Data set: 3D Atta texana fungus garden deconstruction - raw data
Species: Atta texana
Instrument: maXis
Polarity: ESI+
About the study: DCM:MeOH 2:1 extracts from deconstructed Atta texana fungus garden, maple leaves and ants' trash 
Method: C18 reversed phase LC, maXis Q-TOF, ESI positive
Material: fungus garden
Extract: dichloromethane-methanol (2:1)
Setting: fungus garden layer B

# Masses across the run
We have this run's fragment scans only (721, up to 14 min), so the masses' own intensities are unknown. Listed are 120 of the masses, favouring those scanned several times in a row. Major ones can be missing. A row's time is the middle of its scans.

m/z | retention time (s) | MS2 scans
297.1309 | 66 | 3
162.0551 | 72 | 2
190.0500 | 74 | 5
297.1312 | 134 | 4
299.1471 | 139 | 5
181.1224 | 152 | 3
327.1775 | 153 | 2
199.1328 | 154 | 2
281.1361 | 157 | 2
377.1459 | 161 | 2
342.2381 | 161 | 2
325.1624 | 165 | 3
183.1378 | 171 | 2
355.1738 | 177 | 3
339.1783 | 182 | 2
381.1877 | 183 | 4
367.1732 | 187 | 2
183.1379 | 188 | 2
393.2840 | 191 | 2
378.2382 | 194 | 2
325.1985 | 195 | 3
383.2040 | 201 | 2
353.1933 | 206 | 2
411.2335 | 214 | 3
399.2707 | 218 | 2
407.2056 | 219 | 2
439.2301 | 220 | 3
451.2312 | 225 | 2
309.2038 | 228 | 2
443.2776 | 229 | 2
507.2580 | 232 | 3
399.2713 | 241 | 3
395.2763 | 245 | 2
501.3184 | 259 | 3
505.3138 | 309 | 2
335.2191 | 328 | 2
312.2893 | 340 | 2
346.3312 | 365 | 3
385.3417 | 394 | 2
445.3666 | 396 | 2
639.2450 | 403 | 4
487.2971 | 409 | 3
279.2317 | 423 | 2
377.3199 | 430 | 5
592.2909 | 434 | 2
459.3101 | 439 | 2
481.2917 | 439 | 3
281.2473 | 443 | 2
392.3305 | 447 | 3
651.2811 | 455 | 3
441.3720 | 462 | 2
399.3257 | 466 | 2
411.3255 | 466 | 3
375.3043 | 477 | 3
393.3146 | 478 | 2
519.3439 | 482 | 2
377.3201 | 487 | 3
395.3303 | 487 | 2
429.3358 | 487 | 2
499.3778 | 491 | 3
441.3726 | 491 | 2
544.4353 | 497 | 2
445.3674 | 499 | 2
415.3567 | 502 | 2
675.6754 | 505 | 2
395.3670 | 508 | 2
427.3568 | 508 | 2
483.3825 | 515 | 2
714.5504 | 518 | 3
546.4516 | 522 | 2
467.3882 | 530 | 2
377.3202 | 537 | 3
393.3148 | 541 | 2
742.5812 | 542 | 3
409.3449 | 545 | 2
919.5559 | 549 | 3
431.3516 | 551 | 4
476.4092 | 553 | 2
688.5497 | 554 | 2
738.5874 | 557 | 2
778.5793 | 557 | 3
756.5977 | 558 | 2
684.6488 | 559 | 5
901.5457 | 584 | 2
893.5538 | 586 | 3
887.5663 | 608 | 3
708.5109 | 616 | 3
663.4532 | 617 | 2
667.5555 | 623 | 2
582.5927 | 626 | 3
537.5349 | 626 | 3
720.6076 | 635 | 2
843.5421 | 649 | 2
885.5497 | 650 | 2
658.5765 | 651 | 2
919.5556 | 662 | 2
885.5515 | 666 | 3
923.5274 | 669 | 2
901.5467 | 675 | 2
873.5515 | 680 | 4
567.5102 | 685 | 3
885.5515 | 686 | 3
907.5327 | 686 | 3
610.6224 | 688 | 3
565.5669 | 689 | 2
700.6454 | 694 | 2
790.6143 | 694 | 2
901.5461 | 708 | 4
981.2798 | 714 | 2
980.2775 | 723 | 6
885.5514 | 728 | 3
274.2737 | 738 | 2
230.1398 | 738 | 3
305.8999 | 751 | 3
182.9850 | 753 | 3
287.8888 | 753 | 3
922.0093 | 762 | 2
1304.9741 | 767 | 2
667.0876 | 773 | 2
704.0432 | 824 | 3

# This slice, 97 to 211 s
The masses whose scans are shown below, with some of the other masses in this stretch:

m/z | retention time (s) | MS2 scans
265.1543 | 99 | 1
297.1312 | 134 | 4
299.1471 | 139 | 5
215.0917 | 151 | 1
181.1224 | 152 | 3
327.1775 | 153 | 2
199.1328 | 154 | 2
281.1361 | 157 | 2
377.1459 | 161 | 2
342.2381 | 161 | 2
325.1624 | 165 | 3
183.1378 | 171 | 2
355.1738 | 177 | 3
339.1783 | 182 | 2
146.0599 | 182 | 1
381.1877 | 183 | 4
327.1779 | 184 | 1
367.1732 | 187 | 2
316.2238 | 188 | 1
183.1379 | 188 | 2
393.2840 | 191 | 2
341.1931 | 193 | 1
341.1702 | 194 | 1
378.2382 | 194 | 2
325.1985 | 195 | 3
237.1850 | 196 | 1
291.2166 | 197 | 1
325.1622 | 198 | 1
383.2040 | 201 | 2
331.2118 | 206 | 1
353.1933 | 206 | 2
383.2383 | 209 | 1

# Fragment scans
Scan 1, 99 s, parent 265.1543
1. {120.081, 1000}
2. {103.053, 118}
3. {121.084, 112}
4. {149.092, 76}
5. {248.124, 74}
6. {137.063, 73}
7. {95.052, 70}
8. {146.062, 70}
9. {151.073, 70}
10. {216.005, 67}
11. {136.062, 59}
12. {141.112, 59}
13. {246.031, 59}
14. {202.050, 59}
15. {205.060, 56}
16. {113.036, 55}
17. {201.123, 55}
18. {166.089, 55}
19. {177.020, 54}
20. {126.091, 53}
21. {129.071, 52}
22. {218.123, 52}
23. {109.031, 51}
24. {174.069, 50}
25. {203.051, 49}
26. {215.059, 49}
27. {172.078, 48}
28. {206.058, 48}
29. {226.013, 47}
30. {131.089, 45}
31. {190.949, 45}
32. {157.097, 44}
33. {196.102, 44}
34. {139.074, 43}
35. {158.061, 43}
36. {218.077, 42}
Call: C14H21N2O3+; most likely C14H20N2O3 as [M+H]+. No structure assigned. (p = 0.96). Likely class: Carboxylic acids and derivatives.
Fragment ions:
  120.081 C8H10N+
  126.091 C7H12NO+
  139.074 C8H11O2+
  149.092 C5H13N2O3+
  157.097 C7H13N2O2+
  201.123 C9H17N2O3+ (C5H4 lost)
Ranked candidates for C14H20N2O3 [M+H]+:
  2-(butylcarbamoylamino)-3-phenylpropanoic acid, CCCCNC(=O)NC(Cc1ccccc1)C(=O)O (0.15)
  Phenamide, CC(C)(N)CC(=O)NC(Cc1ccccc1)C(=O)O (0.04)
  something else (0.81)

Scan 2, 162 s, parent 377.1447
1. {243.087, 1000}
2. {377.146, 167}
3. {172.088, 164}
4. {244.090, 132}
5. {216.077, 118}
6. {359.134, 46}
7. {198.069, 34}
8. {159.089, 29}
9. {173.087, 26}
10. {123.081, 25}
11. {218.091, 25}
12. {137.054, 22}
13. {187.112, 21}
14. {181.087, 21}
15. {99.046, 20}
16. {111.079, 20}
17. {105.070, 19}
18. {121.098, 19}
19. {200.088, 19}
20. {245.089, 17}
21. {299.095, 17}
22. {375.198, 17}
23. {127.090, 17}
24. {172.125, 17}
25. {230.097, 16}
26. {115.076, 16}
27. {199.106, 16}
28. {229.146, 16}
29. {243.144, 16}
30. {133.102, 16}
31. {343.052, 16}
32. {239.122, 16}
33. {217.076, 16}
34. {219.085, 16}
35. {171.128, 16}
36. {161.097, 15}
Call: [M+H]+ of C17H20N4O6: Riboflavin, Cc1cc2nc3c(=O)[nH]c(=O)nc-3n(CC(O)C(O)C(O)CO)c2cc1C. (p = 0.91).
Fragment ions:
  172.088 C12H12O+•
  216.077 C11H10N3O2+
  243.087 C12H11N4O2+ from *n1c2nc(=O)[nH]c(=O)c-2nc2cc(C)c(C)cc21
  359.134 C17H19N4O5+ (H2O lost)
  377.146 precursor
Ranked candidates for C17H20N4O6 [M+H]+:
  Riboflavin, Cc1cc2nc3c(=O)[nH]c(=O)nc-3n(CC(O)C(O)C(O)CO)c2cc1C (0.91)
  something else (0.09)

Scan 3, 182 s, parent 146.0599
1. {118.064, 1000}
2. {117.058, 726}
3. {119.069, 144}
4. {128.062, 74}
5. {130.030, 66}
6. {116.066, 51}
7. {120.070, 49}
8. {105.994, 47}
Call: Ion formula C9H8NO+; adduct and structure open. (p = 1.00).
Fragment ions:
  117.058 C8H7N+•
  118.064 C8H8N+ (CO lost)

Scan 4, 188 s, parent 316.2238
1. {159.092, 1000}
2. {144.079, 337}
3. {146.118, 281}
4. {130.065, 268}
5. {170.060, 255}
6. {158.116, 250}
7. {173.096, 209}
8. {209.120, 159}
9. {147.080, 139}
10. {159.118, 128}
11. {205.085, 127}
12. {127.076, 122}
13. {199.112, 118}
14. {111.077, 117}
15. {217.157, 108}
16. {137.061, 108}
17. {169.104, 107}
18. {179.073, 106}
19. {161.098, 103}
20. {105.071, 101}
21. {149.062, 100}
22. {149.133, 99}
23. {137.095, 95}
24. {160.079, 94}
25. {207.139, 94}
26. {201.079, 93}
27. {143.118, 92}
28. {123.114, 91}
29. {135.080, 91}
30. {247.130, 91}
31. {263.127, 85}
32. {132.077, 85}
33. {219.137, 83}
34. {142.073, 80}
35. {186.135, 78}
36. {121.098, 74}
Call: Fragments with one fitting formula: 149.133 C11H17+, 146.118 C7H16NO2+, 143.118 C7H15N2O+, 127.076 C7H11O2+. No formula scored well. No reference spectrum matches.

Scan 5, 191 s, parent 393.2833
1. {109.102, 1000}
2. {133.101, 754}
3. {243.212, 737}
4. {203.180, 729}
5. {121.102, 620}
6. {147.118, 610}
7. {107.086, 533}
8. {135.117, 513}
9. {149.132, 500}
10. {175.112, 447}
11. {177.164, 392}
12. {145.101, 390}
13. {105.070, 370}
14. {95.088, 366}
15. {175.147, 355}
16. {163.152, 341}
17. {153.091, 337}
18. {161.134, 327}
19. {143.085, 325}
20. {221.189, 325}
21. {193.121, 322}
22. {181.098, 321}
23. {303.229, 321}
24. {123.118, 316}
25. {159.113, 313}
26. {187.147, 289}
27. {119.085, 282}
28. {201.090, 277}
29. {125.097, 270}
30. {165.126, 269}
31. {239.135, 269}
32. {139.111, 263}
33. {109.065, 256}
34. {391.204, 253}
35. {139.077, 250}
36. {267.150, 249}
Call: Fragments with one fitting formula: 159.113 C7H15N2O2+, 149.132 C11H17+, 145.101 C11H13+, 143.085 C11H11+, 135.117 C10H15+, 133.101 C10H13+, 125.097 C8H13O+, 109.065 C7H9O+, 107.086 C8H11+, 105.070 C8H9+. No formula scored well. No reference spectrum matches.

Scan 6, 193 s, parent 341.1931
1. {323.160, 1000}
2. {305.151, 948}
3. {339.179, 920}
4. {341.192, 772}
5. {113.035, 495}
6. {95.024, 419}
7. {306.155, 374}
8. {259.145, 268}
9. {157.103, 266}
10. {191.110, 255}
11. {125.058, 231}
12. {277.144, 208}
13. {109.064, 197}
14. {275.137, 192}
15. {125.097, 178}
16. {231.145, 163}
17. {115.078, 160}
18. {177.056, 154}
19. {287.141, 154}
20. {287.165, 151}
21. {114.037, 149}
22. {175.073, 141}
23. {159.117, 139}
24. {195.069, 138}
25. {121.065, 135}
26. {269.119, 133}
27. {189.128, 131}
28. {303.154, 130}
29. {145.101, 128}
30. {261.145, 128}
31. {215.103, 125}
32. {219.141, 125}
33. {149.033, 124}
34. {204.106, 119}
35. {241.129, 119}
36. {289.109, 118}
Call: Fragments with one fitting formula: 159.117 C12H15+, 145.101 C11H13+, 125.097 C8H13O+, 121.065 C8H9O+, 113.035 C4H5N2O2+, 95.024 C4H3N2O+. No formula scored well. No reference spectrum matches.

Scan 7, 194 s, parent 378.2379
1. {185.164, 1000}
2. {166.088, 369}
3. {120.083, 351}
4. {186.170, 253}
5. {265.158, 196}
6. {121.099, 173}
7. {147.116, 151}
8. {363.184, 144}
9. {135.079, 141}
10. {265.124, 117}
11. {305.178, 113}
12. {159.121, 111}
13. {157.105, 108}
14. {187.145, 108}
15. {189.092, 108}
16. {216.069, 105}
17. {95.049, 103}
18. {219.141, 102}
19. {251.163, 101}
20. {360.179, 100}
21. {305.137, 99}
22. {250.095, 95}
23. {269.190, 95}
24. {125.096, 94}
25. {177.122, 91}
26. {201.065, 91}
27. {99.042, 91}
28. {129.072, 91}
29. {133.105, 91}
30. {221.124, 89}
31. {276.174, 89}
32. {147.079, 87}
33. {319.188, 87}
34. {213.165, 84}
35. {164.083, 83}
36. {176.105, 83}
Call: C20H32N3O4+; most likely C20H31N3O4 as [M+H]+. No structure assigned.

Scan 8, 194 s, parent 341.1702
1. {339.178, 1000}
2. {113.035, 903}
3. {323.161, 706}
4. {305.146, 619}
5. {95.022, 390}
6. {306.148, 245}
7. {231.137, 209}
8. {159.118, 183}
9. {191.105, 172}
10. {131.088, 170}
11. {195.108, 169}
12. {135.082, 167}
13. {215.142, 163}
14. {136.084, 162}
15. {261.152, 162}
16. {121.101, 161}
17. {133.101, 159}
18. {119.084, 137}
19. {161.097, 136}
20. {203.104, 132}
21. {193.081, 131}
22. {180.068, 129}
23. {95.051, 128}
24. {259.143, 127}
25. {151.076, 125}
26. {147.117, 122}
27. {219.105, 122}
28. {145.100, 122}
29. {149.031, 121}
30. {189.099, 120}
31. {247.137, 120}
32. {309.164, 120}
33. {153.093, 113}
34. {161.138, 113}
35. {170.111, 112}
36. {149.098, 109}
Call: Ion formula probably C16H25N2O6+. This scan alone may not settle the call.

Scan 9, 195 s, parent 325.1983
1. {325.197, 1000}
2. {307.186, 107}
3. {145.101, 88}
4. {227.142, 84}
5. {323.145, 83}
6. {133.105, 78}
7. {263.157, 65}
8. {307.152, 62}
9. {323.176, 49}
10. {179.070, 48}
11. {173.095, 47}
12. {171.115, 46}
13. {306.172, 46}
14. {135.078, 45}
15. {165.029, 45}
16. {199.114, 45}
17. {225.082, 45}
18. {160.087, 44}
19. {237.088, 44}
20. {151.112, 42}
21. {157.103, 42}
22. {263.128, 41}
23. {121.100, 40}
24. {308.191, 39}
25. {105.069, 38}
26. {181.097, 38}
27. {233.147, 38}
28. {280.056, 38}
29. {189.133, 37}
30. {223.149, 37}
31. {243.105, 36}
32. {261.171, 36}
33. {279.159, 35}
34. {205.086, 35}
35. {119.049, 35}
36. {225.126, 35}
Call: Ion formula probably C16H30NaO5+. This scan alone may not settle the call.

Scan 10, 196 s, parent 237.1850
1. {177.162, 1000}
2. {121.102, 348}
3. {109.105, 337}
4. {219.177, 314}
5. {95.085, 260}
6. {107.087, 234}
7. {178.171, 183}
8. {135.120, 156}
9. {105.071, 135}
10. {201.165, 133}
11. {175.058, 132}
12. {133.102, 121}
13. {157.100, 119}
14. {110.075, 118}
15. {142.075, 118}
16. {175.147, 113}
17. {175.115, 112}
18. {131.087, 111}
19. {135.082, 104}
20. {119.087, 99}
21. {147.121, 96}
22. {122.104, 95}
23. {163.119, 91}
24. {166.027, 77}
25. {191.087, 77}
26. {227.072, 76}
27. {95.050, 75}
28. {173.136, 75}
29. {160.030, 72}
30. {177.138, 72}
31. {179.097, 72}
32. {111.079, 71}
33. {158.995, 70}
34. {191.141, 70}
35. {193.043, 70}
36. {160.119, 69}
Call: Ion formula C15H25O2+; adduct and structure open.

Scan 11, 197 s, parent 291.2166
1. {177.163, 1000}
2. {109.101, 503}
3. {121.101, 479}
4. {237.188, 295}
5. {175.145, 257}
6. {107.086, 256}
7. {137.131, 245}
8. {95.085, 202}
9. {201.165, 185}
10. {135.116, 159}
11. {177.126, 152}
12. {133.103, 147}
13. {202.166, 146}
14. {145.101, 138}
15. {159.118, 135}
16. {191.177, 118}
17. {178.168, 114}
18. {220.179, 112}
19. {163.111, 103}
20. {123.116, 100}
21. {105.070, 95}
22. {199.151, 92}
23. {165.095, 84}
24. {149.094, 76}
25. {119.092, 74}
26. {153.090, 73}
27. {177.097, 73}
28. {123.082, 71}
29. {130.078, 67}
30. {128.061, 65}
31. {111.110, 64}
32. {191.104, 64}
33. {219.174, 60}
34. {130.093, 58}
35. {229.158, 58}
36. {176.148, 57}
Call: Ion formula probably C15H31O5+. This ion alone may not settle the call. (p = 0.71).
Fragment ions:
  95.085 C7H11+
  105.070 C8H9+
  107.086 C8H11+
  109.101 C8H13+
  121.101 C9H13+
  123.116 C9H15+
  135.116 C10H15+
  145.101 C11H13+
  153.090 C9H13O2+
  177.163 C13H21+
  219.174 C15H23O+

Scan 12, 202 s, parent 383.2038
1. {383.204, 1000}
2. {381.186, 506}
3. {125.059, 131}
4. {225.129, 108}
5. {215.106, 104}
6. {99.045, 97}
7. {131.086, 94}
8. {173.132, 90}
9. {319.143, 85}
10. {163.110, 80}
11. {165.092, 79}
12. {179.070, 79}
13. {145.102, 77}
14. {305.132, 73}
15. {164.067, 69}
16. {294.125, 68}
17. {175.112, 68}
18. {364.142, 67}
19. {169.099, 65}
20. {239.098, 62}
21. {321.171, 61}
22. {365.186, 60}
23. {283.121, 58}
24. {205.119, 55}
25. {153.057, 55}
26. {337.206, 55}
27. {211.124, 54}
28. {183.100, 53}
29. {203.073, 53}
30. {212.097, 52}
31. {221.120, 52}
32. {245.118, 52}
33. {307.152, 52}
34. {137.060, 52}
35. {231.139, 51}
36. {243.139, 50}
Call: Fragments with one fitting formula: 173.132 C13H17+, 145.102 C11H13+, 137.060 C8H9O2+, 131.086 C10H11+. No formula scored well. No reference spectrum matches.

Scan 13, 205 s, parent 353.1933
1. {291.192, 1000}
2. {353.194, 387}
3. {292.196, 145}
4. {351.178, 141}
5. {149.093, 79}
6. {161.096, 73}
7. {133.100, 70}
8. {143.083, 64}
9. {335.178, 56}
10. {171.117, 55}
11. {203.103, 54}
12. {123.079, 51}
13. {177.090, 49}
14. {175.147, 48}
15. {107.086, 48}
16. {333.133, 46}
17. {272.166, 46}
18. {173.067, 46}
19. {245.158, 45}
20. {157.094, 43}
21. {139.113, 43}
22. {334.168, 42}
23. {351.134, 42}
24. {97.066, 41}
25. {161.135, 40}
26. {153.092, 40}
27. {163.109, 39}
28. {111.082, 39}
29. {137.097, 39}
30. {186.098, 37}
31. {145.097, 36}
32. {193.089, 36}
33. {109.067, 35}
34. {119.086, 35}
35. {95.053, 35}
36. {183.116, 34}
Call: Ion formula probably C17H30NaO6+. (p = 0.82).
Fragment ions:
  97.066 C6H9O+
  107.086 C8H11+
  123.079 C6H12NaO+
  149.093 C8H14NaO+
  161.096 C11H13O+
  171.117 C13H15+
  177.090 C11H13O2+
  291.192 C16H28NaO3+ (CH2O3 lost)
  353.194 precursor

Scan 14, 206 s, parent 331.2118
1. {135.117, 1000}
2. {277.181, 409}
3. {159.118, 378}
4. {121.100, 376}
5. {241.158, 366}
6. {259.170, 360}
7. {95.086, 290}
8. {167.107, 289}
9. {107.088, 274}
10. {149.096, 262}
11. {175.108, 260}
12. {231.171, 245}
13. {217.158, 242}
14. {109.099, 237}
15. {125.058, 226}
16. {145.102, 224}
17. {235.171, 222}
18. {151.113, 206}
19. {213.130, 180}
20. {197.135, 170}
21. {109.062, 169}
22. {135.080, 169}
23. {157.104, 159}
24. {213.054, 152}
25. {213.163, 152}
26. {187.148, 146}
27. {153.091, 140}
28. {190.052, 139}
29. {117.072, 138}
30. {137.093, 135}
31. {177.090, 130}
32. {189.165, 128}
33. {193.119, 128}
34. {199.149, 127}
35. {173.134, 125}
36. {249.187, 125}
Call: Ion formula probably C17H31O6+. This ion alone may not settle the call.

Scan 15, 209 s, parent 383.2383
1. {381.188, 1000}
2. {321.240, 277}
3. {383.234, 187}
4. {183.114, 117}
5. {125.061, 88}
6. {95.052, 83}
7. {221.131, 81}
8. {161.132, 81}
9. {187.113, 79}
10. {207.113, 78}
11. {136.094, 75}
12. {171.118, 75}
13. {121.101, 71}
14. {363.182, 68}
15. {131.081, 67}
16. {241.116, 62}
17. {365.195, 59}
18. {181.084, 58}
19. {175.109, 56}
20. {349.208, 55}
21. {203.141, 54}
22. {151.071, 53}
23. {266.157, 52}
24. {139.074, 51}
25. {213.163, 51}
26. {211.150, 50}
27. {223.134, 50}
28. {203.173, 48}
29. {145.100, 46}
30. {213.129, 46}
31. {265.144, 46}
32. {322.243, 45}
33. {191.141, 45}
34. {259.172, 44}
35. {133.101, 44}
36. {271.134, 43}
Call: Fragments with one fitting formula: 161.132 C12H17+, 131.081 C5H11N2O2+, 121.101 C9H13+. No formula scored well. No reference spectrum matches.

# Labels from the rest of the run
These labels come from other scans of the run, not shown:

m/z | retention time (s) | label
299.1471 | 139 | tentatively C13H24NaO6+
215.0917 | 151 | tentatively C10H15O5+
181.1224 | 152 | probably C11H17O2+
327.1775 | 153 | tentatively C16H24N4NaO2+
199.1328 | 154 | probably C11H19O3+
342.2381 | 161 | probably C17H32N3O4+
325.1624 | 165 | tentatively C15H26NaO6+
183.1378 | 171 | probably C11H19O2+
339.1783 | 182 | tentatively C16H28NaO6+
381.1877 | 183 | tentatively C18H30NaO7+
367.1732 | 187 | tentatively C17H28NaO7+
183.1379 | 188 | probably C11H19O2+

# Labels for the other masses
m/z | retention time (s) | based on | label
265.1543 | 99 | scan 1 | probably C14H20N2O3 [M+H]+
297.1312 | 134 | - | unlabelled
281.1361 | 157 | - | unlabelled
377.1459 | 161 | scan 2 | Riboflavin, C17H20N4O6 [M+H]+
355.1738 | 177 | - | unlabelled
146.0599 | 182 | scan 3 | C9H8NO+
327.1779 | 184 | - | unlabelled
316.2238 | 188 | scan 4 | unlabelled
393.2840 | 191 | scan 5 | unlabelled
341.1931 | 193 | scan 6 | unlabelled
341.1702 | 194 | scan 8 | tentatively C16H25N2O6+
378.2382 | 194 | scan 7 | probably C20H31N3O4 [M+H]+
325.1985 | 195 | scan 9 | tentatively C16H30NaO5+
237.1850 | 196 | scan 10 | probably C15H25O2+
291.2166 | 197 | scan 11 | tentatively C15H31O5+
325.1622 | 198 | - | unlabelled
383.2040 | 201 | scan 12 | unlabelled
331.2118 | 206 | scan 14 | tentatively C17H31O6+
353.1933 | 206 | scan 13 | tentatively C17H30NaO6+
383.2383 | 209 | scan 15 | unlabelled